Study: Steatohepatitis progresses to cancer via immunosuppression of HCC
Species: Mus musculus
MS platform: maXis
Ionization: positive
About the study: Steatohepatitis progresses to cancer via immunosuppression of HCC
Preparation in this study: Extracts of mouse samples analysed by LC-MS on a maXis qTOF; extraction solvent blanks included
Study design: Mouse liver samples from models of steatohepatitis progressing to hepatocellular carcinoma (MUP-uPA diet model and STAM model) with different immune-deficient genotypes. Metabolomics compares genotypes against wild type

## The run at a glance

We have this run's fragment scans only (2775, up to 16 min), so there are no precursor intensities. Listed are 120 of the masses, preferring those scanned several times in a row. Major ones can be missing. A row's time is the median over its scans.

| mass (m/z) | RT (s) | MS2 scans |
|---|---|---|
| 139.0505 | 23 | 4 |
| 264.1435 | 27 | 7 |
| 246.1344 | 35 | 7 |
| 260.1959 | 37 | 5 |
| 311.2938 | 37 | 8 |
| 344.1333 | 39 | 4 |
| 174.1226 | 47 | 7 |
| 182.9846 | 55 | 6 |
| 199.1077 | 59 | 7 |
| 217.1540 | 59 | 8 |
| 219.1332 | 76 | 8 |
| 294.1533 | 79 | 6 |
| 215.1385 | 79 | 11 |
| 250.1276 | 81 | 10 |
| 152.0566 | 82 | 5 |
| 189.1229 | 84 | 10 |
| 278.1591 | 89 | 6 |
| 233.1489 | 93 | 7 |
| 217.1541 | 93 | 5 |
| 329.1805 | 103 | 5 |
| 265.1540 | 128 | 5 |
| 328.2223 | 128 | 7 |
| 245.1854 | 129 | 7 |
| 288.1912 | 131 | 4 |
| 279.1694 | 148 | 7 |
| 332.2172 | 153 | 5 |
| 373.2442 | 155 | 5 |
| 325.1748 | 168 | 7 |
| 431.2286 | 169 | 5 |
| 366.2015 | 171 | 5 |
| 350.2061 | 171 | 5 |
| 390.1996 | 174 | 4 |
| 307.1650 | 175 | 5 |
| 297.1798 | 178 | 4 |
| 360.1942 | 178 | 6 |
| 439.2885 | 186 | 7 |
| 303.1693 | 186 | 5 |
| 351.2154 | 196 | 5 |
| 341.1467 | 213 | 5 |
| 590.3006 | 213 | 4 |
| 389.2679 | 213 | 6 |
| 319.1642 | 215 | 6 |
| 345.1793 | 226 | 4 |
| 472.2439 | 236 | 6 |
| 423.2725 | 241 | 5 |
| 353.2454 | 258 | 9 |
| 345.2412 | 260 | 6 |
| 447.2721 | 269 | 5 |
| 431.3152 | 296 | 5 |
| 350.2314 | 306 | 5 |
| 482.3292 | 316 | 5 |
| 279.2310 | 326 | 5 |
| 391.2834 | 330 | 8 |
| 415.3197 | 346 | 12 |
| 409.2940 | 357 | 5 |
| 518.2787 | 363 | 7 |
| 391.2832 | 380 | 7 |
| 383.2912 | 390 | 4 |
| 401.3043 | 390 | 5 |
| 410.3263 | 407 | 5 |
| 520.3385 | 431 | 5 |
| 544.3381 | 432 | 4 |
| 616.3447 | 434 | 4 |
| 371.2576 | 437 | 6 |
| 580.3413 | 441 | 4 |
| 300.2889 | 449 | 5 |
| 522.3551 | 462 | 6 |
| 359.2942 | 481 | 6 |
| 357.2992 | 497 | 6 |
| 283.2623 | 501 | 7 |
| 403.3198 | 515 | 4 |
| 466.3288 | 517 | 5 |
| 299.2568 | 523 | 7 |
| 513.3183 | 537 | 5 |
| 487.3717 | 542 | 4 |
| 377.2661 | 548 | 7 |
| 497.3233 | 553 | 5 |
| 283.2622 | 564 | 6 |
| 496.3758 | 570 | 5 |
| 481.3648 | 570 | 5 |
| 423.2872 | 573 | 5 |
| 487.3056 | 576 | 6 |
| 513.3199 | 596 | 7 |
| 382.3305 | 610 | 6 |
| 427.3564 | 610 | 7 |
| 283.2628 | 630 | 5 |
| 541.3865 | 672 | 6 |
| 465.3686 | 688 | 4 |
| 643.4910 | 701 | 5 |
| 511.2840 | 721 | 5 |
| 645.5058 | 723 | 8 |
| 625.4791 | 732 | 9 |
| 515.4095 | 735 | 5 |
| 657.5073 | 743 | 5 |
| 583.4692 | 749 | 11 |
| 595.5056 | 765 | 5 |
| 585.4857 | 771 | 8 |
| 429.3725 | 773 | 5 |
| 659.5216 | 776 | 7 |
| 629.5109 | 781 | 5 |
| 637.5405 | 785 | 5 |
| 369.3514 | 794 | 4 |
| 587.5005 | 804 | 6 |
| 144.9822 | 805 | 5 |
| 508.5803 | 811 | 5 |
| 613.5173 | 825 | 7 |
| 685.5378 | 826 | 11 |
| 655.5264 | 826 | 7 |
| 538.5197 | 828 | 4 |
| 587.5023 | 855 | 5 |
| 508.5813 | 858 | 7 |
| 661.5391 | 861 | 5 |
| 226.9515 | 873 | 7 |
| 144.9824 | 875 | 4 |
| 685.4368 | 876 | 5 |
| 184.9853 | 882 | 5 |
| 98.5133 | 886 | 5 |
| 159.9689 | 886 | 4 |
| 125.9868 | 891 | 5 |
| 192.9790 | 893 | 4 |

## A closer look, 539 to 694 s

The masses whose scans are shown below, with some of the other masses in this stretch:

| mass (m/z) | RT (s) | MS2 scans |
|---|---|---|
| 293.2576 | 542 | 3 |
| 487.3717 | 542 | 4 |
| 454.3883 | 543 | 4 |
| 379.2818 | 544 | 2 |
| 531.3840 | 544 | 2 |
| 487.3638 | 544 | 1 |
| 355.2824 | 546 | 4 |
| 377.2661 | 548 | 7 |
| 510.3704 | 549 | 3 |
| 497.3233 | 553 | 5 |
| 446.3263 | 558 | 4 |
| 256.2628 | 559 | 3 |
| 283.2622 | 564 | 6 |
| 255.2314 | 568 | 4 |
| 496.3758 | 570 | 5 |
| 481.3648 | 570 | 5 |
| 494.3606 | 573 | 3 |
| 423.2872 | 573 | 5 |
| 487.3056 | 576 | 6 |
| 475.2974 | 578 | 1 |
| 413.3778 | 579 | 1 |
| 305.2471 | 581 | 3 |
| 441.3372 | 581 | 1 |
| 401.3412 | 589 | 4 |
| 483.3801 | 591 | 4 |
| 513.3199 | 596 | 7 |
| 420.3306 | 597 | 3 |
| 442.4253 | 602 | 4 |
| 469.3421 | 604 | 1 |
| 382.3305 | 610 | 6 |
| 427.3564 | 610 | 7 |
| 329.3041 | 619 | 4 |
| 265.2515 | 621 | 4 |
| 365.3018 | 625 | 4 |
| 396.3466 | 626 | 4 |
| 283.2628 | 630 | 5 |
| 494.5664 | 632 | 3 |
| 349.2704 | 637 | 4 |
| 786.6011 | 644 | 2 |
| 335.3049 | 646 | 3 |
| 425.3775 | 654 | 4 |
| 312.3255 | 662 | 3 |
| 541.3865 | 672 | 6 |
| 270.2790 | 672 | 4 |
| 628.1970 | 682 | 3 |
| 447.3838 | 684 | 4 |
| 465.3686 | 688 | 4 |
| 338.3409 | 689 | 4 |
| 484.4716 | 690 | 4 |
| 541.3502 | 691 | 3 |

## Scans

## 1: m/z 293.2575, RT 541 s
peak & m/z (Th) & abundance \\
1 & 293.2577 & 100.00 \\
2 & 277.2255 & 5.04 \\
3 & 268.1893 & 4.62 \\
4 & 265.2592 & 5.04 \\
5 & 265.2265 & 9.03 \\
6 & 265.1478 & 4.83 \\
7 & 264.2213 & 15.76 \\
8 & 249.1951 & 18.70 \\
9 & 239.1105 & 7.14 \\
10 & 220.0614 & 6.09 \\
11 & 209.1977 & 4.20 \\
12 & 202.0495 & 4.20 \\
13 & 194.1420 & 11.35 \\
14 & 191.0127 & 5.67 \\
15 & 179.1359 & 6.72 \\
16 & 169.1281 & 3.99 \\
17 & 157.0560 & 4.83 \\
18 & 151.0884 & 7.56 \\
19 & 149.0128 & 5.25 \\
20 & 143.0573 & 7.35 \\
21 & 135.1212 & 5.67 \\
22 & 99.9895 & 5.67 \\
Ranked ion formulas (unconfirmed): C18H33N2O+, score 0.10. Losses from the precursor: C2H4 to 265.2265.

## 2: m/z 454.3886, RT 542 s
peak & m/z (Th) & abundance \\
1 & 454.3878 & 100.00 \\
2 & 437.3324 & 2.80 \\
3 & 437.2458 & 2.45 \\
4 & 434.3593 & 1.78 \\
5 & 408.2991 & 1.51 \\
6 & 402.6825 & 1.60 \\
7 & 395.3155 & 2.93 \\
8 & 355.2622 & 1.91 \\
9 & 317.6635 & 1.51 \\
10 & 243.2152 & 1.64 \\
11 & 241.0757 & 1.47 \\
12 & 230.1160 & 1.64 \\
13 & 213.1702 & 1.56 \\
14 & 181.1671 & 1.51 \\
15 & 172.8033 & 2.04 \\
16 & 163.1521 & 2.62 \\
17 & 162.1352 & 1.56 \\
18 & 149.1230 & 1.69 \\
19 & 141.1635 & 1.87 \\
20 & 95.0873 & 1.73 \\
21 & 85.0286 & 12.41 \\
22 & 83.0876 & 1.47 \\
Tentative composition C27H52NO4+.

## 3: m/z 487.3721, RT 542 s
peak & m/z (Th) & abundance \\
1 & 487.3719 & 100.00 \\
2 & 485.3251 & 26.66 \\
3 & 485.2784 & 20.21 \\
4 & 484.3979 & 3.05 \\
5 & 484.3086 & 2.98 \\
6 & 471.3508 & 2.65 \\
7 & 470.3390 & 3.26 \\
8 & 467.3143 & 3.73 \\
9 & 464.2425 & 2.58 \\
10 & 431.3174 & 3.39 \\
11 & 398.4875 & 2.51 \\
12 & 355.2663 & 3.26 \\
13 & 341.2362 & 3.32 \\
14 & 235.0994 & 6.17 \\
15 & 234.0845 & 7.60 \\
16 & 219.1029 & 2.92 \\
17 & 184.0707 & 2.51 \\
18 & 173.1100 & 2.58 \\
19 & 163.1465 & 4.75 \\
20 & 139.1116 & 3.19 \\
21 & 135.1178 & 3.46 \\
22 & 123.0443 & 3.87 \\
By mass alone: 135.1178 C10H15+.

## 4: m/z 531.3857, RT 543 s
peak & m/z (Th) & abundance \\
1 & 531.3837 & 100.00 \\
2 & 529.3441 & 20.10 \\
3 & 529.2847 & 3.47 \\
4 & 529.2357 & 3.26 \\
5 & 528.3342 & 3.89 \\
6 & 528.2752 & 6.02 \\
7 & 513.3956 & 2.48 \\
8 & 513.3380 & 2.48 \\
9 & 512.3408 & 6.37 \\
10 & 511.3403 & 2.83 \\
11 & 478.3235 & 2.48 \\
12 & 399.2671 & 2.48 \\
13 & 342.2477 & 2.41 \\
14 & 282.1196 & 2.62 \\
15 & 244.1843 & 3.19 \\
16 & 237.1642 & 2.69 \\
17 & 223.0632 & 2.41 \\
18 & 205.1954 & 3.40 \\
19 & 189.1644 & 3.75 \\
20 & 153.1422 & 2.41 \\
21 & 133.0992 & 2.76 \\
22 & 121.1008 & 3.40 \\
By mass alone: 121.1008 C9H13+.

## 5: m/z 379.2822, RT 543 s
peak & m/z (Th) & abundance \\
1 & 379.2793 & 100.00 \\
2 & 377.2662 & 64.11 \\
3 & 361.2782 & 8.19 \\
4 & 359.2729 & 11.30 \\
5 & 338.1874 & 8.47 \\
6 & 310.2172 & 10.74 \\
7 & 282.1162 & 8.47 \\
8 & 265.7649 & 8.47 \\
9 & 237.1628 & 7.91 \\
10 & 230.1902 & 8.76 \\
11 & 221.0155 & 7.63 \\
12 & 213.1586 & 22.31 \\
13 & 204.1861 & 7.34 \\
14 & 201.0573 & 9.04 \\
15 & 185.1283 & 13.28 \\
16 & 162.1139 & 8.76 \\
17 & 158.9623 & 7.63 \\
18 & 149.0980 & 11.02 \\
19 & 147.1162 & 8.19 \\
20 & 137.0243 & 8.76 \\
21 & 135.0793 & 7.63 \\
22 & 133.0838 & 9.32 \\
By mass alone: 147.1162 C11H15+.

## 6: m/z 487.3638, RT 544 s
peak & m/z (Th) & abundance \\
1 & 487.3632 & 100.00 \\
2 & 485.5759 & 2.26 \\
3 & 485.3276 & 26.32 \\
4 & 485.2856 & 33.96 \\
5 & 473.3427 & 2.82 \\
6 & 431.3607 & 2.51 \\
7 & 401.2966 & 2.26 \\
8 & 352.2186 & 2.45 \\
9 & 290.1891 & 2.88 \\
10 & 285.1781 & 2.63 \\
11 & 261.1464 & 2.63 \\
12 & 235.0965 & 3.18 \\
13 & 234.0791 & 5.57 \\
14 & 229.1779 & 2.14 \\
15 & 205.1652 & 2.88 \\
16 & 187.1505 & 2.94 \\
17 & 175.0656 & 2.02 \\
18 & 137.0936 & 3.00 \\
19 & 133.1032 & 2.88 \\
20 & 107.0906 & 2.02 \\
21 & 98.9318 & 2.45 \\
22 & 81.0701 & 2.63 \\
By mass alone: 81.0701 C6H9+.

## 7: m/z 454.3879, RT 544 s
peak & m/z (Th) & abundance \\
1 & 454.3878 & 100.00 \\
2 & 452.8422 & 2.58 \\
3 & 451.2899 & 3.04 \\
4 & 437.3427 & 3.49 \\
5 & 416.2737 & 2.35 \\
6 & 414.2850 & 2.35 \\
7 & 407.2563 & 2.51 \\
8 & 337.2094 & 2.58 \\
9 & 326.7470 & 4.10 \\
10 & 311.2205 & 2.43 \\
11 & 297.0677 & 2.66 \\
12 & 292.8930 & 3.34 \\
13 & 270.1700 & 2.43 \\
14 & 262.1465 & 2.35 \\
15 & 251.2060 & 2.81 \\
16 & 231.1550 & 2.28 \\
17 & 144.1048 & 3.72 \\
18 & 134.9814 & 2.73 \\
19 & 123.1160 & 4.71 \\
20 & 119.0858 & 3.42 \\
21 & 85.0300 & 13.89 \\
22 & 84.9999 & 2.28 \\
Tentative composition C27H52NO4+.

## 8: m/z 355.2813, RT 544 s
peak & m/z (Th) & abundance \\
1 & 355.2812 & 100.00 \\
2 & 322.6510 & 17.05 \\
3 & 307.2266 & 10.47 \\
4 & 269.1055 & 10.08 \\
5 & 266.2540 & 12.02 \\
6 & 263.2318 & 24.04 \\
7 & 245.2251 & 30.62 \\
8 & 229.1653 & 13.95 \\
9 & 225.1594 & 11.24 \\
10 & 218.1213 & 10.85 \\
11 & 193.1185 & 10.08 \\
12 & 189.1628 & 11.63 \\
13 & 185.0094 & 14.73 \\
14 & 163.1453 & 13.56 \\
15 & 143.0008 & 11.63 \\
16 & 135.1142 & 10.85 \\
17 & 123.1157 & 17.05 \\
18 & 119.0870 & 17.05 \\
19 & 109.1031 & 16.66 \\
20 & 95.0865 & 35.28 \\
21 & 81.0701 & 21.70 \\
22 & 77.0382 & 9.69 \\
By mass alone: 95.0865 C7H11+, 81.0701 C6H9+, 77.0382 C6H5+.

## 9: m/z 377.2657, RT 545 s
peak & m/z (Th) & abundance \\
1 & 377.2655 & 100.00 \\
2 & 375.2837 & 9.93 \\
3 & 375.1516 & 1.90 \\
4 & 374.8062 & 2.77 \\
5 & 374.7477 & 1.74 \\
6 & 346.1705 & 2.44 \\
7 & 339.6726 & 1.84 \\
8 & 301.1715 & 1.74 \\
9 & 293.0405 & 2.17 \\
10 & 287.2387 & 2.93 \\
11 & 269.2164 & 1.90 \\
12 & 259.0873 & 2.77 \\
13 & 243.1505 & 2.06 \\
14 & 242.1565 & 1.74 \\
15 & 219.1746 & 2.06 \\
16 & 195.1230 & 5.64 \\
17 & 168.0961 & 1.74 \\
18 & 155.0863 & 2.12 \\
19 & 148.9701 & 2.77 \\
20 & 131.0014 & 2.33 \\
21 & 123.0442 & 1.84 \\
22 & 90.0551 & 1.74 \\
By mass alone: 155.0863 C12H11+, 90.0551 C3H8NO2+.

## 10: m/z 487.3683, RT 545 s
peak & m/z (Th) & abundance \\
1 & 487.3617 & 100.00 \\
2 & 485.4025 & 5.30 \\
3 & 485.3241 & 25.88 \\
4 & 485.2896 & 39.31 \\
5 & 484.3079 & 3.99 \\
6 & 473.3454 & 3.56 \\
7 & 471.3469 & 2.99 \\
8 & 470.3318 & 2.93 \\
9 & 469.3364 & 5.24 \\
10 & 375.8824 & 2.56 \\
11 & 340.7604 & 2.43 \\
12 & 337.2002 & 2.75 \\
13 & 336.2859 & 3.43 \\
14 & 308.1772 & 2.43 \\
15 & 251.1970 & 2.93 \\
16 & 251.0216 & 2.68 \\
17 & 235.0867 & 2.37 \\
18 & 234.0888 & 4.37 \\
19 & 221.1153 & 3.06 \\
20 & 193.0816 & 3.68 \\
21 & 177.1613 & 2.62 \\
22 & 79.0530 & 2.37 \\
Not annotated.

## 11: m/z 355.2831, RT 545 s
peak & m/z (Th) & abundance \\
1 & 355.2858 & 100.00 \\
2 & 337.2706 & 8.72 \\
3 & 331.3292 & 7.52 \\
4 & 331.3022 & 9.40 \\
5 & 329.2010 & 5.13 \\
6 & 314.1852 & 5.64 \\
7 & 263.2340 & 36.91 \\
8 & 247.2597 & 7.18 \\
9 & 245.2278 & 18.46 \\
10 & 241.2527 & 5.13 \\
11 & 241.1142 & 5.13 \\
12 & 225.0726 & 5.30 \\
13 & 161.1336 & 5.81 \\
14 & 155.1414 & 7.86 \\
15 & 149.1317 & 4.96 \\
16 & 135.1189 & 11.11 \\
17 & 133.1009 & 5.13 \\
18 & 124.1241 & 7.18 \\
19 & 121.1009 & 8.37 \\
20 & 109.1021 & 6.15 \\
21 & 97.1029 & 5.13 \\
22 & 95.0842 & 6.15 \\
The ion is C21H39O4+.

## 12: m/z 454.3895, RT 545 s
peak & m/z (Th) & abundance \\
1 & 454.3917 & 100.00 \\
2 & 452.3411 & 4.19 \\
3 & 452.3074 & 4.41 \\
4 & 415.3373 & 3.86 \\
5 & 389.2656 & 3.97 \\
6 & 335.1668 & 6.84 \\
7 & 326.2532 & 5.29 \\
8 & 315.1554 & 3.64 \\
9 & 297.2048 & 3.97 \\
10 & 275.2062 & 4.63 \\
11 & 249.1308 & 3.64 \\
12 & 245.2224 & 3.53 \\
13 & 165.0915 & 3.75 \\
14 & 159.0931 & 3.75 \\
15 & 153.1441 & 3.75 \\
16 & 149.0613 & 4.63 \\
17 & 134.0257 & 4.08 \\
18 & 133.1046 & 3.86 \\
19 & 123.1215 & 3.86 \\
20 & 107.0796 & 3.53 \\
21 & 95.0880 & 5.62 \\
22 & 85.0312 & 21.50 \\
Tentative composition C27H52NO4+. A better scan would help confirm this.

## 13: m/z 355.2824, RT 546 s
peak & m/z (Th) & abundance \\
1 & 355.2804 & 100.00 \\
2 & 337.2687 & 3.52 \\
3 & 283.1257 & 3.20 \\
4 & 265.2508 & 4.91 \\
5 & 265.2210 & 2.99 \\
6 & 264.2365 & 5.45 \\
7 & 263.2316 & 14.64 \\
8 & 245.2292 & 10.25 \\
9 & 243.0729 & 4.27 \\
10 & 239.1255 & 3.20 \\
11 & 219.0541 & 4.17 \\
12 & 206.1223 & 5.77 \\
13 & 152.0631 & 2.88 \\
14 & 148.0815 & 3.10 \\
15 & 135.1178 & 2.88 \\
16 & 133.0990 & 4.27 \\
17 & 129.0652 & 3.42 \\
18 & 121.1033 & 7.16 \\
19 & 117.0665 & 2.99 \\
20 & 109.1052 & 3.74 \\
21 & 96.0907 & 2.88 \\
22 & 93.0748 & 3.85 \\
By mass alone: 135.1178 C10H15+, 129.0652 C5H9N2O2+.

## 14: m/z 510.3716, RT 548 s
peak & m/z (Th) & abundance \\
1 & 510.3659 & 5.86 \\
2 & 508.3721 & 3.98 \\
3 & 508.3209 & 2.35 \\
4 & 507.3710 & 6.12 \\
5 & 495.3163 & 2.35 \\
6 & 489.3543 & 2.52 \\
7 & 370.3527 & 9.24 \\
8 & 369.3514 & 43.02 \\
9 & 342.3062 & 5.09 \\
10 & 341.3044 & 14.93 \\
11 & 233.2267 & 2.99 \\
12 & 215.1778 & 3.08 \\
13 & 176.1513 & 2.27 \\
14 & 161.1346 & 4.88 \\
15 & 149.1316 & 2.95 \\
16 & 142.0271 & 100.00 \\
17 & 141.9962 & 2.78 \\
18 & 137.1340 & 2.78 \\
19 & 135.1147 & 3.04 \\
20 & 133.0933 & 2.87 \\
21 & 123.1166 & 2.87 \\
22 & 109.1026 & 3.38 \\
Likely CC(C)CCCC(C)C1CCC2C3CC=C4CC(OP(=O)(O)OCCN)CCC4(C)C3CCC12C or a close isomer (C29H52NO4P, [M+H]+). Likely class: Steroids and steroid derivatives.
Structure candidates for C29H52NO4P [M+H]+, most likely first:
- CC(C)CCCC(C)C1CCC2C3CC=C4CC(OP(=O)(O)OCCN)CCC4(C)C3CCC12C 34%
- something else 66%
Peak formulas, by exact mass:
- m/z 510.3659 precursor
- m/z 369.3514 C27H45+
- m/z 142.0271 C2H9NO4P+

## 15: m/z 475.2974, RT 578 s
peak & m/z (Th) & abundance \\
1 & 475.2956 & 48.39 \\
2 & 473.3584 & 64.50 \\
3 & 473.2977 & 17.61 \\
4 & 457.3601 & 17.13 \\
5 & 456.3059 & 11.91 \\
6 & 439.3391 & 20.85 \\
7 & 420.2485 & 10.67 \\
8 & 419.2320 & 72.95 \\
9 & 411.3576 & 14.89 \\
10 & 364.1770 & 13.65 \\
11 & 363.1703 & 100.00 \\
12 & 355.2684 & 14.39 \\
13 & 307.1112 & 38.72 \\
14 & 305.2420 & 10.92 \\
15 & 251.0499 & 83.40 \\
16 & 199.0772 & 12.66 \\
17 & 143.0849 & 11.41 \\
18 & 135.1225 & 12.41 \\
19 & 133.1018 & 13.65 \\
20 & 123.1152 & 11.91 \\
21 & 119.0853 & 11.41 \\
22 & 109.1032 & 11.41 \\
Tentative composition C28H44O4P+.

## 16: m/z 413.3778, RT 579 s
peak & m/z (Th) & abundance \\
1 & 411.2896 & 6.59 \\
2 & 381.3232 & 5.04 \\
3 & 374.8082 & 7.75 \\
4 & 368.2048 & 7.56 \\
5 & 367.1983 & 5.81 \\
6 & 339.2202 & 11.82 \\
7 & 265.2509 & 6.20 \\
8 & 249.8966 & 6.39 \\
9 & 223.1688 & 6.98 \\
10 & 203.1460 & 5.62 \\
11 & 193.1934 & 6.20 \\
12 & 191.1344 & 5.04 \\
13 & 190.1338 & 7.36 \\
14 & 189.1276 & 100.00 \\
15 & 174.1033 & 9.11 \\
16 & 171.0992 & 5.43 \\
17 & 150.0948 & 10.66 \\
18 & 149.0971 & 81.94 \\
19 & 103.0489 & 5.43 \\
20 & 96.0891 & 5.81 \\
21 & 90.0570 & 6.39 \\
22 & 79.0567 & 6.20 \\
Tentative composition C29H49O+.
Peak formulas, by exact mass:
- m/z 189.1276 C13H17O+
- m/z 149.0971 C10H13O+

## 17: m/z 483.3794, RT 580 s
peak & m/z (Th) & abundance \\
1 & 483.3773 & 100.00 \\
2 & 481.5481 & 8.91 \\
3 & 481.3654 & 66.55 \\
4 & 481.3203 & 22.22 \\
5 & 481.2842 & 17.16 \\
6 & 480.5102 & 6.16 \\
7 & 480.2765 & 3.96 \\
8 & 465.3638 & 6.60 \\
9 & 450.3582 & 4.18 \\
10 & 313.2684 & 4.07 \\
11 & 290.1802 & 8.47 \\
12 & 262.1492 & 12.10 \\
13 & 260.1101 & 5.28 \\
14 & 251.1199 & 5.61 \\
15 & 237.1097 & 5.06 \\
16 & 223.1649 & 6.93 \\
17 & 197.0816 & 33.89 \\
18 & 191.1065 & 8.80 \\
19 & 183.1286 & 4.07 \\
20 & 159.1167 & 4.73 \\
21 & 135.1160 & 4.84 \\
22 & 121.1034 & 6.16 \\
By mass alone: 159.1167 C12H15+, 135.1160 C10H15+.

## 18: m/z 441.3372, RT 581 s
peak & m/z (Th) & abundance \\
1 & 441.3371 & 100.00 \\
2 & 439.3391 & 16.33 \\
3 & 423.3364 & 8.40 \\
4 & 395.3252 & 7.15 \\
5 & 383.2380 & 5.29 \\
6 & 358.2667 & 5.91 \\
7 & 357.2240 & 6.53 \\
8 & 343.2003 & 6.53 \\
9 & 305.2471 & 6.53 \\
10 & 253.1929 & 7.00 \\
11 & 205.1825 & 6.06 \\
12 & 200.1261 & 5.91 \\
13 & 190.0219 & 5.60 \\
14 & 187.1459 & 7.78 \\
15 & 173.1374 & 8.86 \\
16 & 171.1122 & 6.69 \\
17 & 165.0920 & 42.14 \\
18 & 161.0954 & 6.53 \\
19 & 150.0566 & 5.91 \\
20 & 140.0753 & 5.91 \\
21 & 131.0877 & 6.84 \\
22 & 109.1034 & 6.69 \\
By mass alone: 165.0920 C10H13O2+.

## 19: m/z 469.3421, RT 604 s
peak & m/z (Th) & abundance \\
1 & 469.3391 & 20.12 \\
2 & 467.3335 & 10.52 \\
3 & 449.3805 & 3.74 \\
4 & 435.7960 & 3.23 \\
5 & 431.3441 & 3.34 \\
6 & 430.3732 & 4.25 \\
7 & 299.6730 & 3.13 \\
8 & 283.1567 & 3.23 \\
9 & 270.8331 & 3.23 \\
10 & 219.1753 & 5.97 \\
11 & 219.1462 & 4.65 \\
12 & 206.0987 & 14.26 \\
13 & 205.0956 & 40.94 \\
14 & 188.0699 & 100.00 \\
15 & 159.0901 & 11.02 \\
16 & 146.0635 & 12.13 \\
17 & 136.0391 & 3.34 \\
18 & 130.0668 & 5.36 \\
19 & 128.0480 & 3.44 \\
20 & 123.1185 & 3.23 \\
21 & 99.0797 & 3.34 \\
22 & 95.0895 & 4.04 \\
Tentatively the lipid FA 18:1 amide of tryptophan (C29H44N2O3, [M+H]+). A better scan would help confirm this.
Peak formulas, by exact mass:
- m/z 219.1753 C15H23O+
- m/z 188.0699 C11H10NO2+

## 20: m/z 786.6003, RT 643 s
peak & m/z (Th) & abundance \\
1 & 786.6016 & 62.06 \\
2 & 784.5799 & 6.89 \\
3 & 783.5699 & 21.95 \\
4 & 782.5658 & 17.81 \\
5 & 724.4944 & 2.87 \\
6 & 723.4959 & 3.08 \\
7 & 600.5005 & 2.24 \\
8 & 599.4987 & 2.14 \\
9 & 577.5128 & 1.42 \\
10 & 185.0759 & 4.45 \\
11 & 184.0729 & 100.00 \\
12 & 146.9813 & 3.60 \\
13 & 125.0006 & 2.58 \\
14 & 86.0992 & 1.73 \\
The ion is C44H85NO8P+. Likely class: Glycerophospholipids. A better scan would help confirm this.
Peak formulas, by exact mass:
- m/z 786.6016 precursor
- m/z 184.0729 C5H15NO4P+

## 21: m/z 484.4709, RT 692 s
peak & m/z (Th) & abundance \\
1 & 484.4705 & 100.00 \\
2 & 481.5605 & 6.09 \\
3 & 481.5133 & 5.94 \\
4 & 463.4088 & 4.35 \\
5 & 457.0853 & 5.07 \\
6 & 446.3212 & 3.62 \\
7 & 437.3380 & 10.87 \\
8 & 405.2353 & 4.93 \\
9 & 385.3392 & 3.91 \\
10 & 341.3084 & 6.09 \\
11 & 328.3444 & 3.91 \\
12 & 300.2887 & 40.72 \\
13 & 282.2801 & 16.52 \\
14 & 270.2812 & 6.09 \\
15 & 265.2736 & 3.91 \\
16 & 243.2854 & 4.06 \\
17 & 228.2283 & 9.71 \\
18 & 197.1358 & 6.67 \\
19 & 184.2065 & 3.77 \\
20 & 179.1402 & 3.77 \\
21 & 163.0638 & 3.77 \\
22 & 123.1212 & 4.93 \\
Tentative composition C30H62NO3+.

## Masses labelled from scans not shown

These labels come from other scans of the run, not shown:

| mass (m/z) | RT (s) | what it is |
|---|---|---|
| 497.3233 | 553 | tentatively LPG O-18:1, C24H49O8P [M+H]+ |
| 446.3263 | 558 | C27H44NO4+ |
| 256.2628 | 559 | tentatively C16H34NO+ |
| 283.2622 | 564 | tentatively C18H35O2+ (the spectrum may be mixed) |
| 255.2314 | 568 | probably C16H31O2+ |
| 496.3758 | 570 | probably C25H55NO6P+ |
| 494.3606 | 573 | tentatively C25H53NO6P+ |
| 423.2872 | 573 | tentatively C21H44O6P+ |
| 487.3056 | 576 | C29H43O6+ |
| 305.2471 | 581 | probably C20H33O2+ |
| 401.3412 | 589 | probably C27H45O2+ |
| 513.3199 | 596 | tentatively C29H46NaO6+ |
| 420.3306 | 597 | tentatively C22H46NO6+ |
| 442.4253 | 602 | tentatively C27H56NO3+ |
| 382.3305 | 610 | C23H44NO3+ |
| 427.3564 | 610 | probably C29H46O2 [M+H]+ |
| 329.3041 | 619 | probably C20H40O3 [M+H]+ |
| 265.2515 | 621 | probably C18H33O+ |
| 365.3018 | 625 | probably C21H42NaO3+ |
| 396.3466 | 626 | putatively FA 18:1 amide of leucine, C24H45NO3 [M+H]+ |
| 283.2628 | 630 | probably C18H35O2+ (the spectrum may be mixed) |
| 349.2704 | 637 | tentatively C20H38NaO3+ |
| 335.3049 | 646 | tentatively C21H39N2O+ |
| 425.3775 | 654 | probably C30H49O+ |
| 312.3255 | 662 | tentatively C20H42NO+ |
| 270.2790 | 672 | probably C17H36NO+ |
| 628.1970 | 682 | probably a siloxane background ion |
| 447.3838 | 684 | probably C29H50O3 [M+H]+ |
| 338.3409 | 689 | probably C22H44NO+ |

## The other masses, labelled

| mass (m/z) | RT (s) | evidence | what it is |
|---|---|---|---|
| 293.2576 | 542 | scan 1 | unlabelled |
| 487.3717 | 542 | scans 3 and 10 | unlabelled |
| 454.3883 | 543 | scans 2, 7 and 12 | tentatively C27H52NO4+ |
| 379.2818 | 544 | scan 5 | unlabelled |
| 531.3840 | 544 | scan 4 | unlabelled |
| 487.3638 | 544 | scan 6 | unlabelled |
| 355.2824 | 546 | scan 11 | probably C21H39O4+ |
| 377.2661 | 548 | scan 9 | unlabelled |
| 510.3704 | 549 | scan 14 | likely CC(C)CCCC(C)C1CCC2C3CC=C4CC(OP(=O)(O)OCCN)CCC4(C)C3CCC12C or an isomer, C29H52NO4P [M+H]+ |
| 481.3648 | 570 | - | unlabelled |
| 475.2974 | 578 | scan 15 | tentatively C28H44O4P+ |
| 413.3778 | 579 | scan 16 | tentatively C29H49O+ |
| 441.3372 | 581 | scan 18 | unlabelled |
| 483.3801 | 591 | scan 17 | unlabelled |
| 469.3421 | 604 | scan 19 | tentatively FA 18:1 amide of tryptophan, C29H44N2O3 [M+H]+ |
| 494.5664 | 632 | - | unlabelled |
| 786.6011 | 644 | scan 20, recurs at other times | probably C44H85NO8P+ (perhaps background, or a peak's tail) |
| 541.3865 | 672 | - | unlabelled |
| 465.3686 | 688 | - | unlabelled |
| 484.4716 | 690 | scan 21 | tentatively C30H62NO3+ |
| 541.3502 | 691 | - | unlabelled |